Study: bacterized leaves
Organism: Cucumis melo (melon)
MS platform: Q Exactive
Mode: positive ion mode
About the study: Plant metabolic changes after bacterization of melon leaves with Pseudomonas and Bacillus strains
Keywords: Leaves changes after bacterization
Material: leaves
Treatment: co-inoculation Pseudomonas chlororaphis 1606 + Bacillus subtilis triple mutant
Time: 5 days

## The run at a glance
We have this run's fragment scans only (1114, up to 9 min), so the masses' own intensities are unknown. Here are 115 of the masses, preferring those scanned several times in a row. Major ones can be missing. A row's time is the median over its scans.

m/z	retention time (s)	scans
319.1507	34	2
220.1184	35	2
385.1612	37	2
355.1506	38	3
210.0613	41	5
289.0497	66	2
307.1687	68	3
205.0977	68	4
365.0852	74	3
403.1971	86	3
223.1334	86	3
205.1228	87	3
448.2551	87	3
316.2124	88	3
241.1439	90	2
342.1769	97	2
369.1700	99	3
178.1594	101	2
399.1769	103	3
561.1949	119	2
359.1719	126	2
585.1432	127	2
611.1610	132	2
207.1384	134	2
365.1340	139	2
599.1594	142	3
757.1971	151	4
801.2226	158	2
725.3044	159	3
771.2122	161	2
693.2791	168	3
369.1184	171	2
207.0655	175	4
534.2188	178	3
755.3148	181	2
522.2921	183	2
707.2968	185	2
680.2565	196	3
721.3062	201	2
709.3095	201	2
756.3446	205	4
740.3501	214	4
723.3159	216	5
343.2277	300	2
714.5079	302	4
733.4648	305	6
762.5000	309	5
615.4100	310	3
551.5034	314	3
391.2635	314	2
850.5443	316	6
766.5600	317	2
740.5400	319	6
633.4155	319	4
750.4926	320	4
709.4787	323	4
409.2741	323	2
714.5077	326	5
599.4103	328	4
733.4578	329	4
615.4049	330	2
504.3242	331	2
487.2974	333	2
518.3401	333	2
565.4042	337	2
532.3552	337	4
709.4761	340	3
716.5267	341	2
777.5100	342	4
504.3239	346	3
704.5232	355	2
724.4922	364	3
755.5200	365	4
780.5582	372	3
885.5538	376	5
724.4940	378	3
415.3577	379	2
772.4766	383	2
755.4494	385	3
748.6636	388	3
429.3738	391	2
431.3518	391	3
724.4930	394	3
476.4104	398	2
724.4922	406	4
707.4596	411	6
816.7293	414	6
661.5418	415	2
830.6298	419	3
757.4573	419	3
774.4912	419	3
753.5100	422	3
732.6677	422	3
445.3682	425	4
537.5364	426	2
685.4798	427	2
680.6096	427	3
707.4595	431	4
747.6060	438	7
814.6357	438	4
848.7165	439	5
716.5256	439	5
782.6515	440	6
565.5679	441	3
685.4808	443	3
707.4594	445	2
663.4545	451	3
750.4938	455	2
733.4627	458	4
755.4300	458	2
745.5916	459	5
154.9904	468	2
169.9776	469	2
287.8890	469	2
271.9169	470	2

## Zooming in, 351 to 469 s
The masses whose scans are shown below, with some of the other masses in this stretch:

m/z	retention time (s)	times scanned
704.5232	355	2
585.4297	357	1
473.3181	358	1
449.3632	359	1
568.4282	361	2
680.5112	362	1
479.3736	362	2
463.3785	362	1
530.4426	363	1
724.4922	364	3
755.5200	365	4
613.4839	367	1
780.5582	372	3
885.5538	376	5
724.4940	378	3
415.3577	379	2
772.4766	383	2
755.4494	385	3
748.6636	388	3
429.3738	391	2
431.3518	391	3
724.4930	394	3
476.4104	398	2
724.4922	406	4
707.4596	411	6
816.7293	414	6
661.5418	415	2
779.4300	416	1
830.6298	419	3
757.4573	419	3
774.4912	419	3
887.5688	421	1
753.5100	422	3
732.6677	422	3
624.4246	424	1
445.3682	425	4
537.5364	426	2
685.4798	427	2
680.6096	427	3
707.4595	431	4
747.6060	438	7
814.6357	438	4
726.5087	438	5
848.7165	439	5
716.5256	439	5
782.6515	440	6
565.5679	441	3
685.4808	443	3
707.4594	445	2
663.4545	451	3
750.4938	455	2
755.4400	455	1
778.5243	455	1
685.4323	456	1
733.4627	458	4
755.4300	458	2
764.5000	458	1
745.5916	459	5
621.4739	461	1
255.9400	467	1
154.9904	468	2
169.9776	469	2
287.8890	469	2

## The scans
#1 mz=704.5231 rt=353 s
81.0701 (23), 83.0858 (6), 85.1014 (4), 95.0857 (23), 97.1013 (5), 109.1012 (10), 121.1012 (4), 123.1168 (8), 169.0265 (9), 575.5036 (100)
Ion formula C38H75NO8P+; adduct and structure open. Confidence 1.00.
Fragment ions: 81.0701 C6H9+; 83.0858 C6H11+; 85.1014 C6H13+; 95.0857 C7H11+; 97.1013 C7H13+; 109.1012 C8H13+; 121.1012 C9H13+; 123.1168 C9H15+; 169.0265 C4H10O5P+; 575.5036 C37H67O4+

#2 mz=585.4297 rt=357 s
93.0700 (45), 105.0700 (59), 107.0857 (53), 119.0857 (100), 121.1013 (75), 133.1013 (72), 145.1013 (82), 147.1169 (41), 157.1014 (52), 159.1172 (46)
C40H56O3, [M+H]+: Antheraxanthin or an isomer (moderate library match). CC1(C)CC(O)CC(C)=C1C=CC(C)=CC=CC(C)=CC=CC=C(C)C=CC=C(C)C=CC12OC1(C)CC(O)CC2(C)C. Belongs to Prenol lipids.
Fragment ions: 93.0700 C7H9+; 105.0700 C8H9+; 107.0857 C8H11+; 119.0857 C9H11+; 121.1013 C9H13+; 133.1013 C10H13+; 145.1013 C11H13+; 147.1169 C11H15+; 157.1014 C12H13+; 159.1172 C12H15+

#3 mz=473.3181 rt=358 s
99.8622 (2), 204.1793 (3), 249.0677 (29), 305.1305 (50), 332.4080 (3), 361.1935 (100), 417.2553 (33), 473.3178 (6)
C29H46O3P+; most likely C29H45O3P as [M+H]+. No structure assigned. Confidence 0.92.
Fragment ions: 249.0677 C13H14O3P+; 305.1305 C17H22O3P+ loss of C12H24; 361.1935 C21H30O3P+ loss of C8H16; 417.2553 C25H38O3P+ loss of C4H8; 473.3178 precursor
Ranked candidates for C29H45O3P [M+H]+: 25% CC(C)(C)c1ccc(OP(C)(=O)Oc2ccc(C(C)(C)C)cc2C(C)(C)C)c(C(C)(C)C)c1; 14% bis(2,4-ditert-butylphenyl) methyl phosphite, COP(Oc1ccc(C(C)(C)C)cc1C(C)(C)C)Oc1ccc(C(C)(C)C)cc1C(C)(C)C; 11% Cc1cc(C(C)(C)C)c(OP(O)Oc2ccc(C(C)(C)C)cc2C(C)(C)C)c(C(C)(C)C)c1; 50% something else

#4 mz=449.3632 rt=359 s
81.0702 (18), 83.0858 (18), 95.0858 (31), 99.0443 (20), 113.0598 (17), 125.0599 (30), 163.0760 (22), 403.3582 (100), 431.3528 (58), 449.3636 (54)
Ion formula C28H49O4+; adduct and structure open. Confidence 0.94.
Fragment ions: 81.0702 C6H9+; 83.0858 C6H11+; 95.0858 C7H11+; 99.0443 C5H7O2+; 113.0598 C6H9O2+; 125.0599 C7H9O2+; 163.0760 C10H11O2+; 403.3582 C27H47O2+ loss of CH2O2; 431.3528 C28H47O3+ loss of H2O; 449.3636 precursor

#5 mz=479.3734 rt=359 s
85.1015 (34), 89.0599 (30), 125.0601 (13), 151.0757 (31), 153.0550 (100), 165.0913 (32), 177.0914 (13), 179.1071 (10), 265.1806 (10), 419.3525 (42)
C29H51O5+; most likely C29H50O5 as [M+H]+. No structure assigned. Confidence 0.97.
Fragment ions: 85.1015 C6H13+; 125.0601 C7H9O2+; 151.0757 C9H11O2+; 153.0550 C8H9O3+; 165.0913 C10H13O2+; 177.0914 C11H13O2+; 179.1071 C11H15O2+; 265.1806 C16H25O3+; 419.3525 C27H47O3+ loss of C2H4O2

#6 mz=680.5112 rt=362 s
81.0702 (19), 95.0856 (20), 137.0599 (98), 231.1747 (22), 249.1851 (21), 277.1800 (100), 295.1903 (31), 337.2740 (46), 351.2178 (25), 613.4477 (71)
C39H70NO8+; most likely C39H66O8 as [M+NH4]+. No structure assigned. Confidence 0.96.
Fragment ions: 81.0702 C6H9+; 95.0856 C7H11+; 137.0599 C8H9O2+; 231.1747 C16H23O+; 249.1851 C16H25O2+; 277.1800 C17H25O3+; 295.1903 C17H27O4+; 337.2740 C21H37O3+; 351.2178 C20H31O5+; 613.4477 C38H61O6+

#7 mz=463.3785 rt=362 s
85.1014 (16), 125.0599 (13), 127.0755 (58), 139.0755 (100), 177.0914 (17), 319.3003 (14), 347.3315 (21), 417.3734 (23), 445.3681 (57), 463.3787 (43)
Ion formula C29H51O4+; adduct and structure open. Confidence 0.99.
Fragment ions: 85.1014 C6H13+; 125.0599 C7H9O2+; 127.0755 C7H11O2+; 139.0755 C8H11O2+; 177.0914 C11H13O2+; 319.3003 C22H39O+ loss of C7H12O3; 347.3315 C24H43O+ loss of C5H8O3; 417.3734 C28H49O2+ loss of CH2O2; 445.3681 C29H49O3+ loss of H2O; 463.3787 precursor

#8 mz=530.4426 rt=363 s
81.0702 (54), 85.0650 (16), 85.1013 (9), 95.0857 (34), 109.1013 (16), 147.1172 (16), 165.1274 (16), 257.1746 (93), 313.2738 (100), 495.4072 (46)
Ion formula C30H60NO6+; adduct and structure open. Confidence 0.99. Class: Glycerolipids.
Fragment ions: 81.0702 C6H9+; 85.0650 C5H9O+; 85.1013 C6H13+; 95.0857 C7H11+; 109.1013 C8H13+; 147.1172 C11H15+; 165.1274 C11H17O+; 257.1746 C14H25O4+; 313.2738 C19H37O3+; 495.4072 C30H55O5+ loss of H2O + NH3

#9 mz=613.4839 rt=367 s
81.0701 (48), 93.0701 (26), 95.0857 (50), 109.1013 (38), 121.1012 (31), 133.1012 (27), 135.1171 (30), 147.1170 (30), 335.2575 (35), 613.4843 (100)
C39H65O5+; most likely C39H64O5 as [M+H]+. No structure assigned. Confidence 0.96. Class: Glycerolipids.
Fragment ions: 81.0701 C6H9+; 93.0701 C7H9+; 95.0857 C7H11+; 109.1013 C8H13+; 121.1012 C9H13+; 133.1012 C10H13+; 135.1171 C10H15+; 147.1170 C11H15+; 335.2575 C21H35O3+; 613.4843 precursor

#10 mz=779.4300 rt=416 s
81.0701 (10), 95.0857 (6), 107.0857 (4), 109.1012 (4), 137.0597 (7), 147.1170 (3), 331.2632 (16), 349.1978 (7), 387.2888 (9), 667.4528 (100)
Small ions: 95.0857 C7H11+, 81.0701 C6H9+. No formula scored well. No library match.

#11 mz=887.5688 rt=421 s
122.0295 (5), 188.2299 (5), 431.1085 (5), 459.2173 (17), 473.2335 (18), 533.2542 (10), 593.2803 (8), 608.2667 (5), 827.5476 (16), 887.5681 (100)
Ion formula probably C55H75N4O6+. Confidence 0.71. Class: Tetrapyrroles and derivatives.
Fragment ions: 533.2542 C33H33N4O3+; 593.2803 C37H39NO6+•; 608.2667 C35H36N4O6+•; 827.5476 C53H71N4O4+ loss of C2H4O2; 887.5681 precursor
Ranked candidates for C55H74N4O6 [M+H]+: 6% C=Cc1c(C)c2cc3nc(c4c5[nH]c(cc6nc(cc1[nH]2)C(C)=C6CC)c(C)c5=C(O)C4C(=O)OC)C(CCC(=O)OCC=C(C)CCCC(C)CCCC(C)CCCC(C)CO)C=3C (in silico); 6% C=Cc1c(C)c2cc3nc(c4c5[nH]c(cc6nc(cc1[nH]2)C(C)=C6CC)c(C)c5C(=O)C4C(=O)OC)C(CCC(=O)OCC=C(C)CCCC(C)CCC(O)C(C)CCCC(C)C)C3C; 4% CCC1c2cc3[nH]c4c(c3C)C(=O)C(C(=O)OC)=c4c3nc(cc4[nH]c(cc(n2)C1C)c(=C(C)O)c4C)C(C)C3CCC(=O)OCC=C(C)CCCC(C)CCCC(C)CCC=C(C)C; 84% something else

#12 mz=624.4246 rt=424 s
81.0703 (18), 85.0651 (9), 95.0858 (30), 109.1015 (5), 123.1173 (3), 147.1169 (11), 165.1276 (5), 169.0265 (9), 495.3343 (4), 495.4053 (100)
Ion formula probably C31H63NO9P+. Confidence 0.54.
Fragment ions: 81.0703 C6H9+; 85.0651 C5H9O+; 95.0858 C7H11+; 109.1015 C8H13+; 147.1169 C11H15+; 165.1276 C11H17O+; 169.0265 C4H10O5P+; 495.4053 C30H55O5+

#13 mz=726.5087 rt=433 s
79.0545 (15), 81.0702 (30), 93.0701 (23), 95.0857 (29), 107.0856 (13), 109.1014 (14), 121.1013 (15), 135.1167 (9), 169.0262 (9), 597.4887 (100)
[M+NH4]+ of C40H69O8P; a weak lead is CCC=CCC=CCC=CCCCCCCCC(=O)OC(COC(=O)CCCCCCCC=CCC=CCCCCC)COP(=O)(O)OC or something close to it. Confidence 0.66. Class: Glycerophospholipids.
Fragment ions: 79.0545 C6H7+; 81.0702 C6H9+; 93.0701 C7H9+; 95.0857 C7H11+; 107.0856 C8H11+; 109.1014 C8H13+; 121.1013 C9H13+; 135.1167 C10H15+; 169.0262 C4H10O5P+

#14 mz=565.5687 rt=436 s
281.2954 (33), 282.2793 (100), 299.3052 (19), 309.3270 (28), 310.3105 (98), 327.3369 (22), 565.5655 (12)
Likely N-[2-(hexadecanoylamino)ethyl]octadecanamide, CCCCCCCCCCCCCCCCCC(=O)NCCNC(=O)CCCCCCCCCCCCCCC or a close isomer (C36H72N2O2, [M+H]+). Confidence 0.73. Class: Fatty Acyls.
Fragment ions: 281.2954 C18H37N2+; 282.2793 C18H36NO+; 299.3052 C18H39N2O+; 309.3270 C20H41N2+; 310.3105 C20H40NO+; 327.3369 C20H43N2O+; 565.5655 precursor

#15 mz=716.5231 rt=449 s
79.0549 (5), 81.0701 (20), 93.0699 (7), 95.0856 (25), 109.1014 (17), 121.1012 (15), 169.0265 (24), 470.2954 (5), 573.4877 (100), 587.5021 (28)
C39H75NO8P+; most likely C39H71O8P as [M+NH4]+. No structure assigned. Confidence 0.96. Class: Glycerophospholipids.
Fragment ions: 79.0549 C6H7+; 81.0701 C6H9+; 93.0699 C7H9+; 95.0856 C7H11+; 109.1014 C8H13+; 121.1012 C9H13+; 169.0265 C4H10O5P+; 573.4877 C37H65O4+; 587.5021 C38H67O4+

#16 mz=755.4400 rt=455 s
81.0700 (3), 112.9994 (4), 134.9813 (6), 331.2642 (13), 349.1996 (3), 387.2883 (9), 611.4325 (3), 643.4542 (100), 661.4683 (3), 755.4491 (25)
Formula candidates: C38H70NaO9P2+ 0.10. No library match.

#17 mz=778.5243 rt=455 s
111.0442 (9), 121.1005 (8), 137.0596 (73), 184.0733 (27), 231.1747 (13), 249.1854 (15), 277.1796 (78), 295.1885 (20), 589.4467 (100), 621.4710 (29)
Small ions: 111.0442 C6H7O2+. No formula scored well. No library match.

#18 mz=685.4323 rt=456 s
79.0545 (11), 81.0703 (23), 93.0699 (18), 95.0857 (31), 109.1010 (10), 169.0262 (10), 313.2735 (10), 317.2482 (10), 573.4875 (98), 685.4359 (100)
Small ions: 109.1010 C8H13+, 95.0857 C7H11+, 93.0699 C7H9+, 81.0703 C6H9+, 79.0545 C6H7+. No formula scored well. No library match.

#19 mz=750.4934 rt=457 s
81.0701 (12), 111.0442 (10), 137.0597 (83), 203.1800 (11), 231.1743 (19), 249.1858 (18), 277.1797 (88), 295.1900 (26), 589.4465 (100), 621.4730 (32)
Small ions: 111.0442 C6H7O2+, 81.0701 C6H9+. Formula candidates: C38H73NO11P+ 0.38; C45H68NO8+ 0.08. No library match.

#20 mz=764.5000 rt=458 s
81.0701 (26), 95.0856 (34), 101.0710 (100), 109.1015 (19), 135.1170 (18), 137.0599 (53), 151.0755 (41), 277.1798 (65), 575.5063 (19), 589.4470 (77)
Small ions: 135.1170 C10H15+, 109.1015 C8H13+, 101.0710 C4H9N2O+, 95.0856 C7H11+, 81.0701 C6H9+. No formula scored well. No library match.

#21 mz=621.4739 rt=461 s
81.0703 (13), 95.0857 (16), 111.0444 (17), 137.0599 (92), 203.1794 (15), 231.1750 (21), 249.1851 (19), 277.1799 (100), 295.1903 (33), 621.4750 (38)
Ion formula probably C37H65O7+. Confidence 0.64.
Fragment ions: 81.0703 C6H9+; 95.0857 C7H11+; 111.0444 C6H7O2+; 137.0599 C8H9O2+; 203.1794 C15H23+; 231.1750 C16H23O+; 249.1851 C16H25O2+; 277.1799 C17H25O3+; 295.1903 C17H27O4+; 621.4750 precursor

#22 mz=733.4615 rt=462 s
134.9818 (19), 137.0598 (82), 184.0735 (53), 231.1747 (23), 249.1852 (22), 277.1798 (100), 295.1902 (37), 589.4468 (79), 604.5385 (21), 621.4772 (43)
No formula scored well. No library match.

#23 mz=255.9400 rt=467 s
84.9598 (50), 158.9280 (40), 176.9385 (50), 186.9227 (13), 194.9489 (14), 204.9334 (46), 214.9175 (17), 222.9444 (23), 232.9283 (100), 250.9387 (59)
Reads as inorganic or metal-containing ion. Confidence 0.80.

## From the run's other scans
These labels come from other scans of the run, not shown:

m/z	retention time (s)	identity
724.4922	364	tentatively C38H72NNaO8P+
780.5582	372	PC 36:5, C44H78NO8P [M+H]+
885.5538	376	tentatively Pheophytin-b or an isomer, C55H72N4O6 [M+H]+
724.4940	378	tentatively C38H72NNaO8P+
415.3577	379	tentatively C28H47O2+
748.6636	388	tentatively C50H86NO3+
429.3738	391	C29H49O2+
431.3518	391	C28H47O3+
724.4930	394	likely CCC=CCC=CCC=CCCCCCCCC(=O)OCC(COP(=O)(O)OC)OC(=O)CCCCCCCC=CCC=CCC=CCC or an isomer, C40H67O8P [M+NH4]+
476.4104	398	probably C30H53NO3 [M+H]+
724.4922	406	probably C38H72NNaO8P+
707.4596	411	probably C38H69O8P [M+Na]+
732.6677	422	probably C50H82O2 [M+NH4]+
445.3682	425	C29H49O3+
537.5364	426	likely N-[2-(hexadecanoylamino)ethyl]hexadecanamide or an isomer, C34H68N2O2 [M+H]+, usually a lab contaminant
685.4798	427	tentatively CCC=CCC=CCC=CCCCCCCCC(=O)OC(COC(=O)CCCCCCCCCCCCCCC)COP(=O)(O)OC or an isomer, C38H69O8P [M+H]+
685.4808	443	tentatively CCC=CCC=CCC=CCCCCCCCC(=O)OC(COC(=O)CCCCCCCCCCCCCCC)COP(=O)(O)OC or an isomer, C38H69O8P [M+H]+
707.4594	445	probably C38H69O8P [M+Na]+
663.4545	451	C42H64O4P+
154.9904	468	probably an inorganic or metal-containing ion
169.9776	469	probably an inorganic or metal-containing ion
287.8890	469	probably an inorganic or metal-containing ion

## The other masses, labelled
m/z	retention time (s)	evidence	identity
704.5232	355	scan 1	C38H75NO8P+
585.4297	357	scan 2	tentatively Antheraxanthin or an isomer, C40H56O3 [M+H]+
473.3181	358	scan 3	probably C29H45O3P [M+H]+
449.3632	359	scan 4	C28H49O4+
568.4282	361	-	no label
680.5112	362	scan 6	probably C39H66O8 [M+NH4]+
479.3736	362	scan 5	probably C29H50O5 [M+H]+
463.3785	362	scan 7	C29H51O4+
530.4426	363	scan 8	C30H60NO6+
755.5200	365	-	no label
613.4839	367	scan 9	probably C39H64O5 [M+H]+
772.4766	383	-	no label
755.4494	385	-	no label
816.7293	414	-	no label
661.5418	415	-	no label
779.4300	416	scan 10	no label
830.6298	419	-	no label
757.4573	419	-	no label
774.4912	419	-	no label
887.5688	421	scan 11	tentatively C55H75N4O6+
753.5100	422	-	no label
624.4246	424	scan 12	tentatively C31H63NO9P+
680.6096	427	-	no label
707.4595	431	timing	probably [M+Na]+ of the molecule that gives 685.4798 (C38H69O8P)
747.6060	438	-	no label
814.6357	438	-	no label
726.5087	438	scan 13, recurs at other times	tentatively CCC=CCC=CCC=CCCCCCCCC(=O)OC(COC(=O)CCCCCCCC=CCC=CCCCCC)COP(=O)(O)OC or an isomer, C40H69O8P [M+NH4]+ (perhaps background, or a peak's tail)
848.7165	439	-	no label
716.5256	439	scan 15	probably C39H71O8P [M+NH4]+
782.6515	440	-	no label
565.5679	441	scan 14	likely N-[2-(hexadecanoylamino)ethyl]octadecanamide or an isomer, C36H72N2O2 [M+H]+, usually a lab contaminant
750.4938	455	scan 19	no label
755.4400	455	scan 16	no label
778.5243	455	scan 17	no label
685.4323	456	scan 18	no label
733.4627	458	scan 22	no label
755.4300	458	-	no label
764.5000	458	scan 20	no label
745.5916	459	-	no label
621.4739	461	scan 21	tentatively C37H65O7+
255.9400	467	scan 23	probably an inorganic or metal-containing ion

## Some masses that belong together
- At 427 s, 2 masses probably come from one molecule, tentatively CCC=CCC=CCC=CCCCCCCCC(=O)OC(COC(=O)CCCCCCCCCCCCCCC)COP(=O)(O)OC or an isomer (C38H69O8P): 685.4798 [M+H]+ and 707.4595 [M+Na]+.